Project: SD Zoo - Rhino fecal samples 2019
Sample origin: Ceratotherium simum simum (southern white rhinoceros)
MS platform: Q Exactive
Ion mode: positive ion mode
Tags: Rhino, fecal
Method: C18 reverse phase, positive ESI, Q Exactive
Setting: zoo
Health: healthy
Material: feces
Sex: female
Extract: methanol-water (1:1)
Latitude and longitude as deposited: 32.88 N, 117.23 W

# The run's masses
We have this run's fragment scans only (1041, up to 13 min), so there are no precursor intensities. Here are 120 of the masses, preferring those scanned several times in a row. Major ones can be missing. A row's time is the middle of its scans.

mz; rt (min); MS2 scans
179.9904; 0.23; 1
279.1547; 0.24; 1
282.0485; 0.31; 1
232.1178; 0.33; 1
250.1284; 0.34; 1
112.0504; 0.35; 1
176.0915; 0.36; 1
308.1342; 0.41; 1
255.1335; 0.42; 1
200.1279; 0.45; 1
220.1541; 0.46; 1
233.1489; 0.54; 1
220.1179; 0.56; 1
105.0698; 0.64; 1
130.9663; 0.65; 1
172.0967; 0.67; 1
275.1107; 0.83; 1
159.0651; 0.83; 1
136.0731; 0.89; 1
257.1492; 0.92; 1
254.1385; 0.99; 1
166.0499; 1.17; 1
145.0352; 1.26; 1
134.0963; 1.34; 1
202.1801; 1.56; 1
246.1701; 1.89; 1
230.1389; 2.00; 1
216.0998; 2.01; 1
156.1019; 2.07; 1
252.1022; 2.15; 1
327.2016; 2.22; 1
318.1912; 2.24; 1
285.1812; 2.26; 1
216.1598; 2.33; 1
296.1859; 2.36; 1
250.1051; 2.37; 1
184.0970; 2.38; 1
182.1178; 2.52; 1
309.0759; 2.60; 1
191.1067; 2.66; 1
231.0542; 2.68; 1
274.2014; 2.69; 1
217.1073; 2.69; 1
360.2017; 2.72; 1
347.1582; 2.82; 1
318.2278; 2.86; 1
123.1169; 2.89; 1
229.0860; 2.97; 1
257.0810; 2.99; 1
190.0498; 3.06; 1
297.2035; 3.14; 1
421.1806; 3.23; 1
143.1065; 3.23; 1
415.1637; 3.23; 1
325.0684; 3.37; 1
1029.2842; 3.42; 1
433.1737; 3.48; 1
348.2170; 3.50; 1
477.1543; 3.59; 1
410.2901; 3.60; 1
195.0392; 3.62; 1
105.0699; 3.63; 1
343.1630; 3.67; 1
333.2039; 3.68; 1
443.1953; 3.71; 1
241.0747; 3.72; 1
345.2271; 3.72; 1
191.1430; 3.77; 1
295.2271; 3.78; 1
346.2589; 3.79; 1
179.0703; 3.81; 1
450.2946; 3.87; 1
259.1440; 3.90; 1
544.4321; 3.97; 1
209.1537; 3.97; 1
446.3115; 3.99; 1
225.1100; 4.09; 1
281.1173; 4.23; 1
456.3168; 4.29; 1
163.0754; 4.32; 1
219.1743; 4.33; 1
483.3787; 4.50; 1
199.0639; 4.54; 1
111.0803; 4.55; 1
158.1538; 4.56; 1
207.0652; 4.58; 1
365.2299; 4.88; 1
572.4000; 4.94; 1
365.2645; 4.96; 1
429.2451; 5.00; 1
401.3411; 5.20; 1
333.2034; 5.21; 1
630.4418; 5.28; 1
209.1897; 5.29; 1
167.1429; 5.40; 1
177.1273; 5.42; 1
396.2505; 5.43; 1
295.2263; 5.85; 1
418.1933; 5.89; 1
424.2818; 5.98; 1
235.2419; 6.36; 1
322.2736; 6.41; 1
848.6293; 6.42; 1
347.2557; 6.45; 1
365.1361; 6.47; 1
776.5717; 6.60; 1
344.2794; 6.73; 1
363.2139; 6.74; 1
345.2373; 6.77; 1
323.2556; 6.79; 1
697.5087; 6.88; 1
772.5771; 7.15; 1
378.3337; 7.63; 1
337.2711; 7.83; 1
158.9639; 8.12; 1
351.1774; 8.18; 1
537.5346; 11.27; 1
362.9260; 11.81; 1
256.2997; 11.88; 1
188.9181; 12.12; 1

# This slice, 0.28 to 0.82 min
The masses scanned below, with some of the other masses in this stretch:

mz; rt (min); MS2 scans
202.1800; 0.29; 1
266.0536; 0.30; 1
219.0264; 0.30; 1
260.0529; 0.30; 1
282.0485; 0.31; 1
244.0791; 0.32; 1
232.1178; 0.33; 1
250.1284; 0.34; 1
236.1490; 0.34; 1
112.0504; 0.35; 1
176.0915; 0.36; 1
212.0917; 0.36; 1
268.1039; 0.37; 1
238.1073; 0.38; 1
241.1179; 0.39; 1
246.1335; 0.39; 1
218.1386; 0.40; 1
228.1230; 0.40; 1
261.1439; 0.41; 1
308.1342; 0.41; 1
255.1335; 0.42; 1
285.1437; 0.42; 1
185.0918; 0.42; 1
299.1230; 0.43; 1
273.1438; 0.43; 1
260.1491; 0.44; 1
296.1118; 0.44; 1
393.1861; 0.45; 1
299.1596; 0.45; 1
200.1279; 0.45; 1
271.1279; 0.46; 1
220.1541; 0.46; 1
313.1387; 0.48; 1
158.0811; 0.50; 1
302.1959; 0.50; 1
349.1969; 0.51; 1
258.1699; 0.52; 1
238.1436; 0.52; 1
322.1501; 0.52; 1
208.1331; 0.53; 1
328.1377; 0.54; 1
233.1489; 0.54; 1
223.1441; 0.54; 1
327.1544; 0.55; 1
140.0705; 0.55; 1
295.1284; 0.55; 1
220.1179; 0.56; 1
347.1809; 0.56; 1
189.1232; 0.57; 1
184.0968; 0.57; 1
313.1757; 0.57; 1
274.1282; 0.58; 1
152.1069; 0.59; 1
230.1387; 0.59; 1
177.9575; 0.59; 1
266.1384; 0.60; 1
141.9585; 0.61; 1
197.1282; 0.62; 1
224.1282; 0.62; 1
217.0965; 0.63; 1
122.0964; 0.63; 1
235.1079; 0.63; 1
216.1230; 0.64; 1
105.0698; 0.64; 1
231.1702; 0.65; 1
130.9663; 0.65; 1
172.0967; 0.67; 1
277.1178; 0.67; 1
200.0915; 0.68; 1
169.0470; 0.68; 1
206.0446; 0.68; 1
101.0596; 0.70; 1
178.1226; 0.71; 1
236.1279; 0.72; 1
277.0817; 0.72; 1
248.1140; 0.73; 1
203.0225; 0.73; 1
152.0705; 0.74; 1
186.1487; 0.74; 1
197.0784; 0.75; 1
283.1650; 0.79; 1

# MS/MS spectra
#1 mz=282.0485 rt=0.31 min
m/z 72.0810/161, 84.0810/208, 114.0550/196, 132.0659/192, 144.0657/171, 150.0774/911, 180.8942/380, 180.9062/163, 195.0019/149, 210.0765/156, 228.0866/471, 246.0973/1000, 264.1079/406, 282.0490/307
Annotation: By mass alone: 150.0774 C6H8N5+, 144.0657 C6H10NO3+, 132.0659 C5H10NO3+, 114.0550 C5H8NO2+, 72.0810 C4H10N+.

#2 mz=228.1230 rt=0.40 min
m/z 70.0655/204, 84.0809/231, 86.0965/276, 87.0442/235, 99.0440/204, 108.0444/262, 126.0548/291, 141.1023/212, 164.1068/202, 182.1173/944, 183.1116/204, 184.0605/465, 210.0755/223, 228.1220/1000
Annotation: Composition C11H18NO4+; not identified further.
Peak formulas, by exact mass: m/z 70.0655 C4H8N+; m/z 84.0809 C5H10N+; m/z 86.0965 C5H12N+; m/z 87.0442 C4H7O2+; m/z 99.0440 C5H7O2+; m/z 108.0444 C6H6NO+; m/z 126.0548 C6H8NO2+; m/z 164.1068 C10H14NO+ (loss of CH2O2 + H2O); m/z 182.1173 C10H16NO2+ (loss of CH2O2); m/z 184.0605 C8H10NO4+ (loss of C3H8); m/z 228.1220 C11H18NO4+ (precursor)

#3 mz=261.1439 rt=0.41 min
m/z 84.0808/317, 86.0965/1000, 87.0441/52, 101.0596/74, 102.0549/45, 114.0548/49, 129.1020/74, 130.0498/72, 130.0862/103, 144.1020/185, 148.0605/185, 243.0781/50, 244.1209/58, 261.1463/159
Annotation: Likely formula C11H20N2O5 ([M+H]+, ion C11H21N2O5+).
Peak formulas, by exact mass: m/z 84.0808 C5H10N+; m/z 86.0965 C5H12N+; m/z 87.0441 C4H7O2+; m/z 101.0596 C5H9O2+; m/z 102.0549 C4H8NO2+; m/z 114.0548 C5H8NO2+; m/z 129.1020 C6H13N2O+; m/z 130.0498 C5H8NO3+; m/z 130.0862 C6H12NO2+; m/z 144.1020 C7H14NO2+; m/z 148.0605 C5H10NO4+; m/z 261.1463 C11H21N2O5+ (precursor)
Structure candidates for C11H20N2O5 [M+H]+, most likely first: Leu-Glu, CC(C)CC(N)C(=O)NC(CCC(=O)O)C(=O)O, p=0.11; Isoleucylglutamate, CCC(C)C(N)C(=O)NC(CCC(=O)O)C(=O)O, p=0.05; something else, p=0.84

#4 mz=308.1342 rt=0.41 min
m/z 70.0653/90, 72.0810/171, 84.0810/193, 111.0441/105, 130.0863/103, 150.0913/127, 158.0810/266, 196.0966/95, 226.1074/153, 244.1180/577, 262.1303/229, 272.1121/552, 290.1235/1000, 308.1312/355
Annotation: Likely formula C12H21NO8 ([M+H]+, ion C12H22NO8+). Class: Carboxylic acids and derivatives.
Peak formulas, by exact mass: m/z 70.0653 C4H8N+; m/z 72.0810 C4H10N+; m/z 84.0810 C5H10N+; m/z 111.0441 C6H7O2+; m/z 130.0863 C6H12NO2+; m/z 150.0913 C9H12NO+; m/z 158.0810 C7H12NO3+; m/z 196.0966 C10H14NO3+; m/z 226.1074 C11H16NO4+; m/z 244.1180 C11H18NO5+ (loss of CH2O2 + H2O); m/z 272.1121 C12H18NO6+ (loss of 2 H2O); m/z 290.1235 C12H20NO7+ (loss of H2O); m/z 308.1312 C12H22NO8+ (precursor)

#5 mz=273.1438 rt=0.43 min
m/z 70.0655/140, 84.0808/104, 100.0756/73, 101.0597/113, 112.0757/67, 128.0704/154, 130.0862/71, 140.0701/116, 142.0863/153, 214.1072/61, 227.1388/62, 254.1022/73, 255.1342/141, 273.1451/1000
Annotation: Best ion formula, uncertain: C12H21N2O5+.
Peak formulas, by exact mass: m/z 70.0655 C4H8N+; m/z 84.0808 C5H10N+; m/z 100.0756 C5H10NO+; m/z 101.0597 C5H9O2+; m/z 112.0757 C6H10NO+; m/z 128.0704 C6H10NO2+; m/z 130.0862 C6H12NO2+; m/z 140.0701 C7H10NO2+; m/z 142.0863 C7H12NO2+; m/z 214.1072 C10H16NO4+ (loss of C2H5NO); m/z 227.1388 C11H19N2O3+ (loss of CH2O2); m/z 255.1342 C12H19N2O4+ (loss of H2O); m/z 273.1451 C12H21N2O5+ (precursor)

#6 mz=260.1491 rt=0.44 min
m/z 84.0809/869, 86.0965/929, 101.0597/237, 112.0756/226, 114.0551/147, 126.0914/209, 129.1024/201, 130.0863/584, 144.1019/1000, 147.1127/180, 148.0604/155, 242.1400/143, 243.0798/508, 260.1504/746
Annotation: Likely formula C12H21NO5 ([M+H]+, ion C12H22NO5+).
Peak formulas, by exact mass: m/z 84.0809 C5H10N+; m/z 86.0965 C5H12N+; m/z 101.0597 C5H9O2+; m/z 112.0756 C6H10NO+; m/z 114.0551 C5H8NO2+; m/z 126.0914 C7H12NO+; m/z 130.0863 C6H12NO2+; m/z 144.1019 C7H14NO2+; m/z 148.0604 C5H10NO4+; m/z 260.1504 C12H22NO5+ (precursor)

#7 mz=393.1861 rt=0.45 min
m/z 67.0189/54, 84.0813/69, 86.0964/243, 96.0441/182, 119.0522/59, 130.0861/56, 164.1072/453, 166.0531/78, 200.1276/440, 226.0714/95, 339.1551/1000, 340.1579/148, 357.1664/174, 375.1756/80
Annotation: Best ion formula, uncertain: C16H29N2O9+.
Peak formulas, by exact mass: m/z 84.0813 C5H10N+; m/z 86.0964 C5H12N+; m/z 96.0441 C5H6NO+; m/z 130.0861 C6H12NO2+; m/z 164.1072 C10H14NO+; m/z 200.1276 C10H18NO3+; m/z 339.1551 C16H23N2O6+ (loss of 3 H2O); m/z 357.1664 C16H25N2O7+ (loss of 2 H2O); m/z 375.1756 C16H27N2O8+ (loss of H2O)
Structure candidates for C16H28N2O9 [M+H]+, most likely first: CC(C)CC(NCC1(O)OCC(O)C1O)C(=O)NC(CCC(=O)O)C(=O)O (in silico), p=0.12; something else, p=0.88

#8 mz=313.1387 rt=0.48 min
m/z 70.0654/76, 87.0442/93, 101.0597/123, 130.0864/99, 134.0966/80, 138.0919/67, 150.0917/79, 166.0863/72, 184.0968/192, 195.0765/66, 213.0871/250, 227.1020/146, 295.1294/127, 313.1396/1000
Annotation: Best ion formula, uncertain: C14H21N2O6+.
Peak formulas, by exact mass: m/z 70.0654 C4H8N+; m/z 87.0442 C4H7O2+; m/z 101.0597 C5H9O2+; m/z 130.0864 C6H12NO2+; m/z 134.0966 C9H12N+; m/z 138.0919 C8H12NO+; m/z 150.0917 C9H12NO+; m/z 166.0863 C9H12NO2+; m/z 184.0968 C9H14NO3+; m/z 195.0765 C9H11N2O3+; m/z 213.0871 C9H13N2O4+; m/z 227.1020 C10H15N2O4+ (loss of C4H6O2); m/z 295.1294 C14H19N2O5+ (loss of H2O); m/z 313.1396 C14H21N2O6+ (precursor)

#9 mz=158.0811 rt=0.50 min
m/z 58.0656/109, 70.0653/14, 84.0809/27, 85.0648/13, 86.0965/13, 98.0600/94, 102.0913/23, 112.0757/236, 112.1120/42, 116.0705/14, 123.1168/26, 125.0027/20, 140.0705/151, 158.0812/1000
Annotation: Composition C7H12NO3+; not identified further.
Peak formulas, by exact mass: m/z 58.0656 C3H8N+; m/z 70.0653 C4H8N+ (loss of C3H4O3); m/z 84.0809 C5H10N+ (loss of C2H2O3); m/z 85.0648 C5H9O+ (loss of C2H3NO2); m/z 86.0965 C5H12N+ (loss of C2O3); m/z 98.0600 C5H8NO+ (loss of C2H4O2); m/z 102.0913 C5H12NO+ (loss of C2O2); m/z 112.0757 C6H10NO+ (loss of CH2O2); m/z 116.0705 C5H10NO2+ (loss of C2H2O); m/z 140.0705 C7H10NO2+ (loss of H2O); m/z 158.0812 C7H12NO3+ (precursor)

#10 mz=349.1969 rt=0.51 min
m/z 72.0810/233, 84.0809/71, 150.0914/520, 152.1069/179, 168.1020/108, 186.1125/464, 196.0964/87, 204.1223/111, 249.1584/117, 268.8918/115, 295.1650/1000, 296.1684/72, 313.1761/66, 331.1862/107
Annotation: Likely formula C15H28N2O7 ([M+H]+, ion C15H29N2O7+). Class: Carboxylic acids and derivatives.
Peak formulas, by exact mass: m/z 72.0810 C4H10N+; m/z 84.0809 C5H10N+; m/z 150.0914 C9H12NO+; m/z 152.1069 C9H14NO+; m/z 168.1020 C9H14NO2+; m/z 186.1125 C9H16NO3+; m/z 204.1223 C9H18NO4+; m/z 295.1650 C15H23N2O4+ (loss of 3 H2O); m/z 313.1761 C15H25N2O5+ (loss of 2 H2O); m/z 331.1862 C15H27N2O6+ (loss of H2O)

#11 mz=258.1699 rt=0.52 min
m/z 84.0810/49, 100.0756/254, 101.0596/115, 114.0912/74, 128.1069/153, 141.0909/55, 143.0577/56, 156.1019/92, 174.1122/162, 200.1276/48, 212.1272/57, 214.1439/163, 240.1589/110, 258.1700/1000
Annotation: Composition C13H24NO4+; not identified further.
Peak formulas, by exact mass: m/z 84.0810 C5H10N+; m/z 100.0756 C5H10NO+; m/z 101.0596 C5H9O2+; m/z 114.0912 C6H12NO+; m/z 128.1069 C7H14NO+; m/z 141.0909 C8H13O2+; m/z 156.1019 C8H14NO2+; m/z 174.1122 C8H16NO3+ (loss of C5H8O); m/z 200.1276 C10H18NO3+ (loss of C3H6O); m/z 212.1272 C11H18NO3+ (loss of C2H6O); m/z 214.1439 C11H20NO3+ (loss of C2H4O); m/z 240.1589 C13H22NO3+ (loss of H2O); m/z 258.1700 C13H24NO4+ (precursor)

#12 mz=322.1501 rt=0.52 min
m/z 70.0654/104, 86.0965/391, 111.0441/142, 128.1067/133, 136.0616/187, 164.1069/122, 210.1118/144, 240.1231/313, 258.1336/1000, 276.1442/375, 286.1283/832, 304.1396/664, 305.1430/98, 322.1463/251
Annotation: Likely formula C13H23NO8 ([M+H]+, ion C13H24NO8+). Class: Carboxylic acids and derivatives.
Peak formulas, by exact mass: m/z 70.0654 C4H8N+; m/z 86.0965 C5H12N+; m/z 111.0441 C6H7O2+; m/z 128.1067 C7H14NO+; m/z 164.1069 C10H14NO+; m/z 210.1118 C11H16NO3+; m/z 240.1231 C12H18NO4+; m/z 258.1336 C12H20NO5+ (loss of CH2O2 + H2O); m/z 276.1442 C12H22NO6+ (loss of CH2O2); m/z 286.1283 C13H20NO6+ (loss of 2 H2O); m/z 304.1396 C13H22NO7+ (loss of H2O); m/z 322.1463 C13H24NO8+ (precursor)

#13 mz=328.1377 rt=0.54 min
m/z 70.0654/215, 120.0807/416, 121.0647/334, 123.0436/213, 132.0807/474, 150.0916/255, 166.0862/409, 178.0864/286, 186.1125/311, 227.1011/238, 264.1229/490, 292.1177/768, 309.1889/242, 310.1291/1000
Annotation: Best ion formula, uncertain: C15H22NO7+. This scan alone may not settle the call.
Peak formulas, by exact mass: m/z 70.0654 C4H8N+; m/z 120.0807 C8H10N+; m/z 121.0647 C8H9O+; m/z 123.0436 C7H7O2+; m/z 132.0807 C9H10N+; m/z 150.0916 C9H12NO+; m/z 166.0862 C9H12NO2+; m/z 178.0864 C10H12NO2+; m/z 186.1125 C9H16NO3+; m/z 264.1229 C14H18NO4+ (loss of CH2O2 + H2O); m/z 292.1177 C15H18NO5+ (loss of 2 H2O); m/z 310.1291 C15H20NO6+ (loss of H2O)

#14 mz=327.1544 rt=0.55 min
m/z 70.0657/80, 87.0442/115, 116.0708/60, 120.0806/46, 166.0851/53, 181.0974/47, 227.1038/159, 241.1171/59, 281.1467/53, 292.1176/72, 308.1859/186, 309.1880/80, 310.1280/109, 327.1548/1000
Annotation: Composition C15H23N2O6+; not identified further. This scan alone may not settle the call.

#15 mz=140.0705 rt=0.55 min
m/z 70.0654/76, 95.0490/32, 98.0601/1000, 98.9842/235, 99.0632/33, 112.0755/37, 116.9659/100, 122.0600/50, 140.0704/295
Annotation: Composition C7H10NO2+; not identified further.
Peak formulas, by exact mass: m/z 70.0654 C4H8N+ (loss of C3H2O2); m/z 98.0601 C5H8NO+ (loss of C2H2O); m/z 122.0600 C7H8NO+ (loss of H2O); m/z 140.0704 C7H10NO2+ (precursor)

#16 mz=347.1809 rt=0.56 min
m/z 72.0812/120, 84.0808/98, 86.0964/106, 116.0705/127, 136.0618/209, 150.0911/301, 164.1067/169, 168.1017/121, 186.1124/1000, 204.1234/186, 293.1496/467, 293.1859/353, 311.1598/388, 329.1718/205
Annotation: Likely formula C15H26N2O7 ([M+H]+, ion C15H27N2O7+).
Peak formulas, by exact mass: m/z 72.0812 C4H10N+; m/z 84.0808 C5H10N+; m/z 86.0964 C5H12N+; m/z 116.0705 C5H10NO2+; m/z 150.0911 C9H12NO+; m/z 164.1067 C10H14NO+; m/z 168.1017 C9H14NO2+; m/z 186.1124 C9H16NO3+; m/z 204.1234 C9H18NO4+; m/z 293.1496 C15H21N2O4+ (loss of 3 H2O); m/z 311.1598 C15H23N2O5+ (loss of 2 H2O); m/z 329.1718 C15H25N2O6+ (loss of H2O)

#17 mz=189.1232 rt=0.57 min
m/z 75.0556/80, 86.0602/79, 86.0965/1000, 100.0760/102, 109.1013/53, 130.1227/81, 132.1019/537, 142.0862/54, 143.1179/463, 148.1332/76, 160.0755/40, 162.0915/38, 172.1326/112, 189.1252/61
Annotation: Likely formula C8H16N2O3 ([M+H]+, ion C8H17N2O3+).
Peak formulas, by exact mass: m/z 75.0556 C2H7N2O+; m/z 86.0602 C4H8NO+; m/z 86.0965 C5H12N+; m/z 100.0760 C5H10NO+ (loss of C3H7NO2); m/z 130.1227 C7H16NO+ (loss of CHNO2); m/z 132.1019 C6H14NO2+ (loss of C2H3NO); m/z 142.0862 C7H12NO2+ (loss of CH5NO); m/z 143.1179 C7H15N2O+ (loss of CH2O2); m/z 189.1252 C8H17N2O3+ (precursor)
Structure candidates for C8H16N2O3 [M+H]+, most likely first: Gly-Ile, CCC(C)C(NC(=O)CN)C(=O)O, p=0.17; Gly-Leu, CC(C)CC(NC(=O)CN)C(=O)O, p=0.09; something else, p=0.74

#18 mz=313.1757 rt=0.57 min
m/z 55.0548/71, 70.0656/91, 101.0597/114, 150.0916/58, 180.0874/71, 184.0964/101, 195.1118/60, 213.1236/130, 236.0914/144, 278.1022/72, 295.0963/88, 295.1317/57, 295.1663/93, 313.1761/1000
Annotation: Likely formula C15H24N2O5 ([M+H]+, ion C15H25N2O5+).
Peak formulas, by exact mass: m/z 55.0548 C4H7+; m/z 70.0656 C4H8N+; m/z 101.0597 C5H9O2+; m/z 150.0916 C9H12NO+; m/z 180.0874 C6H14NO5+; m/z 184.0964 C9H14NO3+; m/z 213.1236 C10H17N2O3+; m/z 236.0914 C12H14NO4+; m/z 295.1663 C15H23N2O4+ (loss of H2O); m/z 313.1761 C15H25N2O5+ (precursor)

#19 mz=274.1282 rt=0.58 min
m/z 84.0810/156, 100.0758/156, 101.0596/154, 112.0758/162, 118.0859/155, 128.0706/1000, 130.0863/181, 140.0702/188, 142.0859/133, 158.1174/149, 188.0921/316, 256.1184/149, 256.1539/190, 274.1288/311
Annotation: Composition C12H20NO6+; not identified further.
Peak formulas, by exact mass: m/z 84.0810 C5H10N+; m/z 100.0758 C5H10NO+; m/z 101.0596 C5H9O2+; m/z 112.0758 C6H10NO+; m/z 118.0859 C5H12NO2+; m/z 128.0706 C6H10NO2+; m/z 130.0863 C6H12NO2+; m/z 140.0702 C7H10NO2+; m/z 142.0859 C7H12NO2+; m/z 158.1174 C8H16NO2+; m/z 188.0921 C8H14NO4+ (loss of C4H6O2); m/z 256.1184 C12H18NO5+ (loss of H2O); m/z 274.1288 C12H20NO6+ (precursor)

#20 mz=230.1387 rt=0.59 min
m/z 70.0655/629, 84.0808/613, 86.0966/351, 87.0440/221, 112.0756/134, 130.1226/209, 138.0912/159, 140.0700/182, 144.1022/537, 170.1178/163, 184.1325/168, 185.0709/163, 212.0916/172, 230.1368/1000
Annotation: Neutral losses: CH2O2 to 184.1325, C2H4O2 to 170.1178, C6H10O4 to 84.0808. Tentative formulas, best first: C11H20NO4+ 0.87. Top candidate: [M+H]+ of C11H19NO4. Under C11H20NO4+: assigned product ions: 184.1325 C10H18NO2+, 170.1178 C9H16NO2+, 144.1022 C7H14NO2+, 140.0700 C7H10NO2+, 138.0912 C8H12NO+, 130.1226 C7H16NO+, 112.0756 C6H10NO+, 87.0440 C4H7O2+, 86.0966 C5H12N+, 84.0808 C5H10N+, 70.0655 C4H8N+.

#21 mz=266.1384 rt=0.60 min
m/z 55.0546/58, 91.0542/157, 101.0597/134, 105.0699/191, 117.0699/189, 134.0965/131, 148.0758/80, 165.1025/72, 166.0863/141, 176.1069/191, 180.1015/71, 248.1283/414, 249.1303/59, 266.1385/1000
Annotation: Composition C14H20NO4+; not identified further.
Peak formulas, by exact mass: m/z 55.0546 C4H7+; m/z 91.0542 C7H7+; m/z 101.0597 C5H9O2+; m/z 105.0699 C8H9+; m/z 117.0699 C9H9+; m/z 134.0965 C9H12N+; m/z 148.0758 C9H10NO+; m/z 166.0863 C9H12NO2+; m/z 176.1069 C11H14NO+ (loss of C3H6O3); m/z 180.1015 C10H14NO2+ (loss of C4H6O2); m/z 248.1283 C14H18NO3+ (loss of H2O); m/z 266.1385 C14H20NO4+ (precursor)

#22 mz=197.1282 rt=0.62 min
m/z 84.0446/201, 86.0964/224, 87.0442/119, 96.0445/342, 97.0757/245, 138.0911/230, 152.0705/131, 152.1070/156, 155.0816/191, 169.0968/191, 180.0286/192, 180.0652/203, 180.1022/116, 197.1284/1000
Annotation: Best ion formula, uncertain: C10H17N2O2+.
Peak formulas, by exact mass: m/z 84.0446 C4H6NO+; m/z 86.0964 C5H12N+; m/z 87.0442 C4H7O2+; m/z 96.0445 C5H6NO+; m/z 97.0757 C5H9N2+; m/z 138.0911 C8H12NO+ (loss of C2H5NO); m/z 152.0705 C8H10NO2+ (loss of C2H7N); m/z 152.1070 C9H14NO+ (loss of CH3NO); m/z 155.0816 C7H11N2O2+ (loss of C3H6); m/z 169.0968 C8H13N2O2+ (loss of C2H4); m/z 180.1022 C10H14NO2+ (loss of NH3); m/z 197.1284 C10H17N2O2+ (precursor)

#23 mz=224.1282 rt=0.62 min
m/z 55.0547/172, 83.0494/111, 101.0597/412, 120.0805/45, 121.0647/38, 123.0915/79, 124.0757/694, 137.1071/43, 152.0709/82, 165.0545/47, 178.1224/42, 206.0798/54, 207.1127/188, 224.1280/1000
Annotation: Composition C12H18NO3+; not identified further.
Peak formulas, by exact mass: m/z 55.0547 C4H7+; m/z 83.0494 C5H7O+; m/z 101.0597 C5H9O2+; m/z 120.0805 C8H10N+; m/z 121.0647 C8H9O+; m/z 124.0757 C7H10NO+; m/z 152.0709 C8H10NO2+ (loss of C4H8O); m/z 165.0545 C9H9O3+ (loss of C3H9N); m/z 178.1224 C11H16NO+ (loss of CH2O2); m/z 224.1280 C12H18NO3+ (precursor)

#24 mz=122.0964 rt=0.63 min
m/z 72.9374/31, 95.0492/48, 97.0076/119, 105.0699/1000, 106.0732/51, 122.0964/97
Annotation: Composition C8H12N+; not identified further. Class: Benzene and substituted derivatives.
Peak formulas, by exact mass: m/z 105.0699 C8H9+ (loss of NH3); m/z 122.0964 C8H12N+ (precursor)

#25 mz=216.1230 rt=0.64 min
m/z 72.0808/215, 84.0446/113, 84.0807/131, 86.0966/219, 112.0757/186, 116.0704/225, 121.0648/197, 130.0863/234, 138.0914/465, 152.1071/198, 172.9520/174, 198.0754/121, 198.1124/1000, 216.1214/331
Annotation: Likely formula C10H17NO4 ([M+H]+, ion C10H18NO4+).
Peak formulas, by exact mass: m/z 72.0808 C4H10N+; m/z 84.0446 C4H6NO+; m/z 84.0807 C5H10N+; m/z 86.0966 C5H12N+; m/z 112.0757 C6H10NO+; m/z 116.0704 C5H10NO2+; m/z 121.0648 C8H9O+; m/z 130.0863 C6H12NO2+ (loss of C4H6O2); m/z 138.0914 C8H12NO+ (loss of C2H6O3); m/z 152.1071 C9H14NO+ (loss of CH2O2 + H2O); m/z 198.1124 C10H16NO3+ (loss of H2O); m/z 216.1214 C10H18NO4+ (precursor)

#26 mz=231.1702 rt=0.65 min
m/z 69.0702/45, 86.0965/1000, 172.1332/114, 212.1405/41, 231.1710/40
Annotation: [M+H]+ of C11H22N2O3; a weak lead is H-Ile-Val-OH, CCC(C)C(N)C(=O)NC(C(=O)O)C(C)C or something close to it. Class: Carboxylic acids and derivatives.
Peak formulas, by exact mass: m/z 69.0702 C5H9+; m/z 86.0965 C5H12N+; m/z 172.1332 C9H18NO2+ (loss of C2H5NO); m/z 231.1710 C11H23N2O3+ (precursor)

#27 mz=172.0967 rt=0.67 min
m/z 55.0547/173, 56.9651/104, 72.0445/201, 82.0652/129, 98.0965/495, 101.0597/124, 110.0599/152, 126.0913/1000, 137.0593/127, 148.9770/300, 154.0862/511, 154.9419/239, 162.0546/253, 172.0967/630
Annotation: Composition C8H14NO3+; not identified further.
Peak formulas, by exact mass: m/z 55.0547 C4H7+; m/z 72.0445 C3H6NO+; m/z 82.0652 C5H8N+ (loss of C3H6O3); m/z 98.0965 C6H12N+ (loss of C2H2O3); m/z 101.0597 C5H9O2+ (loss of C3H5NO); m/z 110.0599 C6H8NO+ (loss of C2H6O2); m/z 126.0913 C7H12NO+ (loss of CH2O2); m/z 137.0593 C8H9O2+ (loss of H2O + NH3); m/z 154.0862 C8H12NO2+ (loss of H2O); m/z 172.0967 C8H14NO3+ (precursor)

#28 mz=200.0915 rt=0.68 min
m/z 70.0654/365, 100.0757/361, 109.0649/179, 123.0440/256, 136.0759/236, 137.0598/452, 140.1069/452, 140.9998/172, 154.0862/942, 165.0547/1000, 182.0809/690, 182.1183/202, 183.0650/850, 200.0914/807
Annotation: Composition C9H14NO4+; not identified further.
Peak formulas, by exact mass: m/z 70.0654 C4H8N+; m/z 100.0757 C5H10NO+; m/z 109.0649 C7H9O+ (loss of C2H5NO3); m/z 123.0440 C7H7O2+ (loss of C2H7NO2); m/z 136.0759 C8H10NO+ (loss of CH2O2 + H2O); m/z 137.0598 C8H9O2+ (loss of CH5NO2); m/z 154.0862 C8H12NO2+ (loss of CH2O2); m/z 165.0547 C9H9O3+ (loss of H2O + NH3); m/z 182.0809 C9H12NO3+ (loss of H2O); m/z 183.0650 C9H11O4+ (loss of NH3); m/z 200.0914 C9H14NO4+ (precursor)

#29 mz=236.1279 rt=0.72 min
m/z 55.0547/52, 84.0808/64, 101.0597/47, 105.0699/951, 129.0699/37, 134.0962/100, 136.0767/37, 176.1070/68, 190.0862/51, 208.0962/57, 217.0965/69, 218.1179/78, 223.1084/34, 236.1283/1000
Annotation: Composition C13H18NO3+; not identified further.
Peak formulas, by exact mass: m/z 55.0547 C4H7+; m/z 84.0808 C5H10N+; m/z 101.0597 C5H9O2+; m/z 105.0699 C8H9+; m/z 134.0962 C9H12N+; m/z 176.1070 C11H14NO+ (loss of C2H4O2); m/z 190.0862 C11H12NO2+ (loss of C2H6O); m/z 208.0962 C11H14NO3+ (loss of C2H4); m/z 218.1179 C13H16NO2+ (loss of H2O); m/z 236.1283 C13H18NO3+ (precursor)

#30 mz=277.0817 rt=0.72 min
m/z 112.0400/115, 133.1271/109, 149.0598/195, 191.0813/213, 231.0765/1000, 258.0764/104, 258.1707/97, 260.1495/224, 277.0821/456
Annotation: Likely formula C13H12N2O5 ([M+H]+, ion C13H13N2O5+).
Peak formulas, by exact mass: m/z 112.0400 C5H6NO2+; m/z 149.0598 C9H9O2+; m/z 191.0813 C10H11N2O2+ (loss of C3H2O3); m/z 231.0765 C12H11N2O3+ (loss of CH2O2); m/z 277.0821 C13H13N2O5+ (precursor)

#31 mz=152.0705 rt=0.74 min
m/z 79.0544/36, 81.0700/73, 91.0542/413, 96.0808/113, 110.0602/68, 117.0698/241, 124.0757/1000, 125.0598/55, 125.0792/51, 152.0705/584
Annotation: Composition C8H10NO2+; not identified further.
Peak formulas, by exact mass: m/z 81.0700 C6H9+ (loss of C2HNO2); m/z 91.0542 C7H7+ (loss of CH3NO2); m/z 96.0808 C6H10N+ (loss of C2O2); m/z 110.0602 C6H8NO+ (loss of C2H2O); m/z 124.0757 C7H10NO+ (loss of CO); m/z 125.0598 C7H9O2+ (loss of HCN); m/z 152.0705 C8H10NO2+ (precursor)

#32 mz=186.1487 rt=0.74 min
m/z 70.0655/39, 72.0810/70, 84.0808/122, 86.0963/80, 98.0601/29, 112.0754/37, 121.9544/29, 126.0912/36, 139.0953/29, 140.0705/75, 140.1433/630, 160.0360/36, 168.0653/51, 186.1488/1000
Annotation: Likely formula C10H19NO2 ([M+H]+, ion C10H20NO2+).
Peak formulas, by exact mass: m/z 70.0655 C4H8N+; m/z 72.0810 C4H10N+; m/z 84.0808 C5H10N+; m/z 86.0963 C5H12N+; m/z 98.0601 C5H8NO+ (loss of C5H12O); m/z 112.0754 C6H10NO+ (loss of C4H10O); m/z 126.0912 C7H12NO+ (loss of C3H8O); m/z 140.1433 C9H18N+ (loss of CH2O2); m/z 186.1488 C10H20NO2+ (precursor)

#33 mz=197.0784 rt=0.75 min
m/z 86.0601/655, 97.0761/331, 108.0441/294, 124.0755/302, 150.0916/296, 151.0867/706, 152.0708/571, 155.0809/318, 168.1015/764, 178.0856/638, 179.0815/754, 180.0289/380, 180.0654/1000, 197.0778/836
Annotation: By mass alone: 152.0708 C8H10NO2+, 151.0867 C8H11N2O+, 124.0755 C7H10NO+, 86.0601 C4H8NO+.

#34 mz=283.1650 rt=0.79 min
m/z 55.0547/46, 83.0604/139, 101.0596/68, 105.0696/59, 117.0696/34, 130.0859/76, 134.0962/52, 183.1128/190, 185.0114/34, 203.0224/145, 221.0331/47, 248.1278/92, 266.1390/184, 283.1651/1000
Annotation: Best ion formula, uncertain: C14H23N2O4+. This scan alone may not settle the call.
Peak formulas, by exact mass: m/z 55.0547 C4H7+; m/z 83.0604 C4H7N2+; m/z 101.0596 C5H9O2+; m/z 105.0696 C8H9+; m/z 117.0696 C9H9+; m/z 130.0859 C6H12NO2+; m/z 134.0962 C9H12N+; m/z 183.1128 C9H15N2O2+; m/z 248.1278 C14H18NO3+ (loss of H2O + NH3); m/z 266.1390 C14H20NO4+ (loss of NH3); m/z 283.1651 C14H23N2O4+ (precursor)

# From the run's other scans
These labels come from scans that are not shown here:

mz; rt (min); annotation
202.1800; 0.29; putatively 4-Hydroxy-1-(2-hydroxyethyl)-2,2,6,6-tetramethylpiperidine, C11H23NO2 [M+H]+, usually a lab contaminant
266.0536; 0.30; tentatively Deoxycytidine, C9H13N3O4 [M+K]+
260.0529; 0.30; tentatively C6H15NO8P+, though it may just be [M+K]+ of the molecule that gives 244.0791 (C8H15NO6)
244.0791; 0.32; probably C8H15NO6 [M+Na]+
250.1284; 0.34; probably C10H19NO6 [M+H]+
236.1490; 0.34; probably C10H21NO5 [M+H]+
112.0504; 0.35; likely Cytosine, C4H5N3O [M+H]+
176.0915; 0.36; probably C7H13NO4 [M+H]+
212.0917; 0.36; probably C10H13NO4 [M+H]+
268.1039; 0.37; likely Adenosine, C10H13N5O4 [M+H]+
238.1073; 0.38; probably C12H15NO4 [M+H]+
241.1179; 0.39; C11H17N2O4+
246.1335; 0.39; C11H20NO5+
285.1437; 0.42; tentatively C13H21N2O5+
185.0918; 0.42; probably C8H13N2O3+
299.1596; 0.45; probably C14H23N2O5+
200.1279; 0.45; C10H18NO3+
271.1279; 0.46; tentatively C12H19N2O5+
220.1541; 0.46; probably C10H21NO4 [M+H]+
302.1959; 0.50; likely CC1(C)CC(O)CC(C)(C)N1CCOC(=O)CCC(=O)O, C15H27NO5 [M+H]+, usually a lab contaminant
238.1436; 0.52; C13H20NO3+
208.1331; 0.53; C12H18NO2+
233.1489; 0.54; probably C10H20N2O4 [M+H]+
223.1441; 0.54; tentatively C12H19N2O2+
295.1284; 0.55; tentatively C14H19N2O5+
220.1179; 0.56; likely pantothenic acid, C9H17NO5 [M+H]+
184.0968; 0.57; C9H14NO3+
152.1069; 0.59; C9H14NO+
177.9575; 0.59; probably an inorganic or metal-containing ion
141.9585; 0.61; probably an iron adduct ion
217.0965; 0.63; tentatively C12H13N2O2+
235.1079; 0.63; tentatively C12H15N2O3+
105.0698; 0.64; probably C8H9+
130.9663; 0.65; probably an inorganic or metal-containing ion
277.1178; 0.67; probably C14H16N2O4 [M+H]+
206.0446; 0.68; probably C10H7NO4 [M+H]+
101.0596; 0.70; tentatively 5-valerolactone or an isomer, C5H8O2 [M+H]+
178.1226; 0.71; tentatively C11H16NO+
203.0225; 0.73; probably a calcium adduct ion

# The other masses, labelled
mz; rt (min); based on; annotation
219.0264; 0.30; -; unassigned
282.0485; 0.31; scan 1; unassigned
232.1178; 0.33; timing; probably [M+H-H2O]+ of the molecule that gives 250.1284 (C10H19NO6)
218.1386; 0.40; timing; probably [M+H-H2O]+ of the molecule that gives 236.1490 (C10H21NO5)
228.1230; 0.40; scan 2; C11H18NO4+
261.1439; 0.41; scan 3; probably C11H20N2O5 [M+H]+
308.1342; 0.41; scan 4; probably C12H21NO8 [M+H]+
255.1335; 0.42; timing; probably [M+NH4]+ of the molecule that gives 238.1073 (C12H15NO4)
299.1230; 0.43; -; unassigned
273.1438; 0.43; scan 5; tentatively C12H21N2O5+
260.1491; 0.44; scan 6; probably C12H21NO5 [M+H]+
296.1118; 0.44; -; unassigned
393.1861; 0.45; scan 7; tentatively C16H29N2O9+
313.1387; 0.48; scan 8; tentatively C14H21N2O6+
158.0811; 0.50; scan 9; C7H12NO3+
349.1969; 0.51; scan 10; probably C15H28N2O7 [M+H]+
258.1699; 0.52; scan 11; C13H24NO4+
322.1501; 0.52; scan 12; probably C13H23NO8 [M+H]+
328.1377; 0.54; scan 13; tentatively C15H22NO7+
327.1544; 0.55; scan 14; probably C15H23N2O6+
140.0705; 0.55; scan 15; C7H10NO2+
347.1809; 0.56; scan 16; probably C15H26N2O7 [M+H]+
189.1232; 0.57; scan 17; probably C8H16N2O3 [M+H]+
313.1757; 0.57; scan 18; probably C15H24N2O5 [M+H]+
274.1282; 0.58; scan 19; C12H20NO6+
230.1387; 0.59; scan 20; unassigned
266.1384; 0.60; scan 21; C14H20NO4+
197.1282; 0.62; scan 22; tentatively C10H17N2O2+
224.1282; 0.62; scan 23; C12H18NO3+
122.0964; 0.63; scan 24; C8H12N+
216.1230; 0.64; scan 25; probably C10H17NO4 [M+H]+
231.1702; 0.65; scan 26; tentatively H-Ile-Val-OH or an isomer, C11H22N2O3 [M+H]+
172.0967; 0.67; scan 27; C8H14NO3+
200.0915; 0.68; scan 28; C9H14NO4+
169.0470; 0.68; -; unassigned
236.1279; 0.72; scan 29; C13H18NO3+
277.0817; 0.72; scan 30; probably C13H12N2O5 [M+H]+
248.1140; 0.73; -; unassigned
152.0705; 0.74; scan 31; C8H10NO2+
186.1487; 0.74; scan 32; probably C10H19NO2 [M+H]+
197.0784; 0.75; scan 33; unassigned
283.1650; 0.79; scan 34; tentatively C14H23N2O4+

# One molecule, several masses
- At 0.34 min, 2 masses probably come from one molecule, C10H19NO6: 250.1284 [M+H]+ and 232.1178 [M+H-H2O]+.
- At 0.34 min, 2 masses probably come from one molecule, C10H21NO5: 236.1490 [M+H]+ and 218.1386 [M+H-H2O]+.
- At 0.38 min, 2 masses probably come from one molecule, C12H15NO4: 238.1073 [M+H]+ and 255.1335 [M+NH4]+.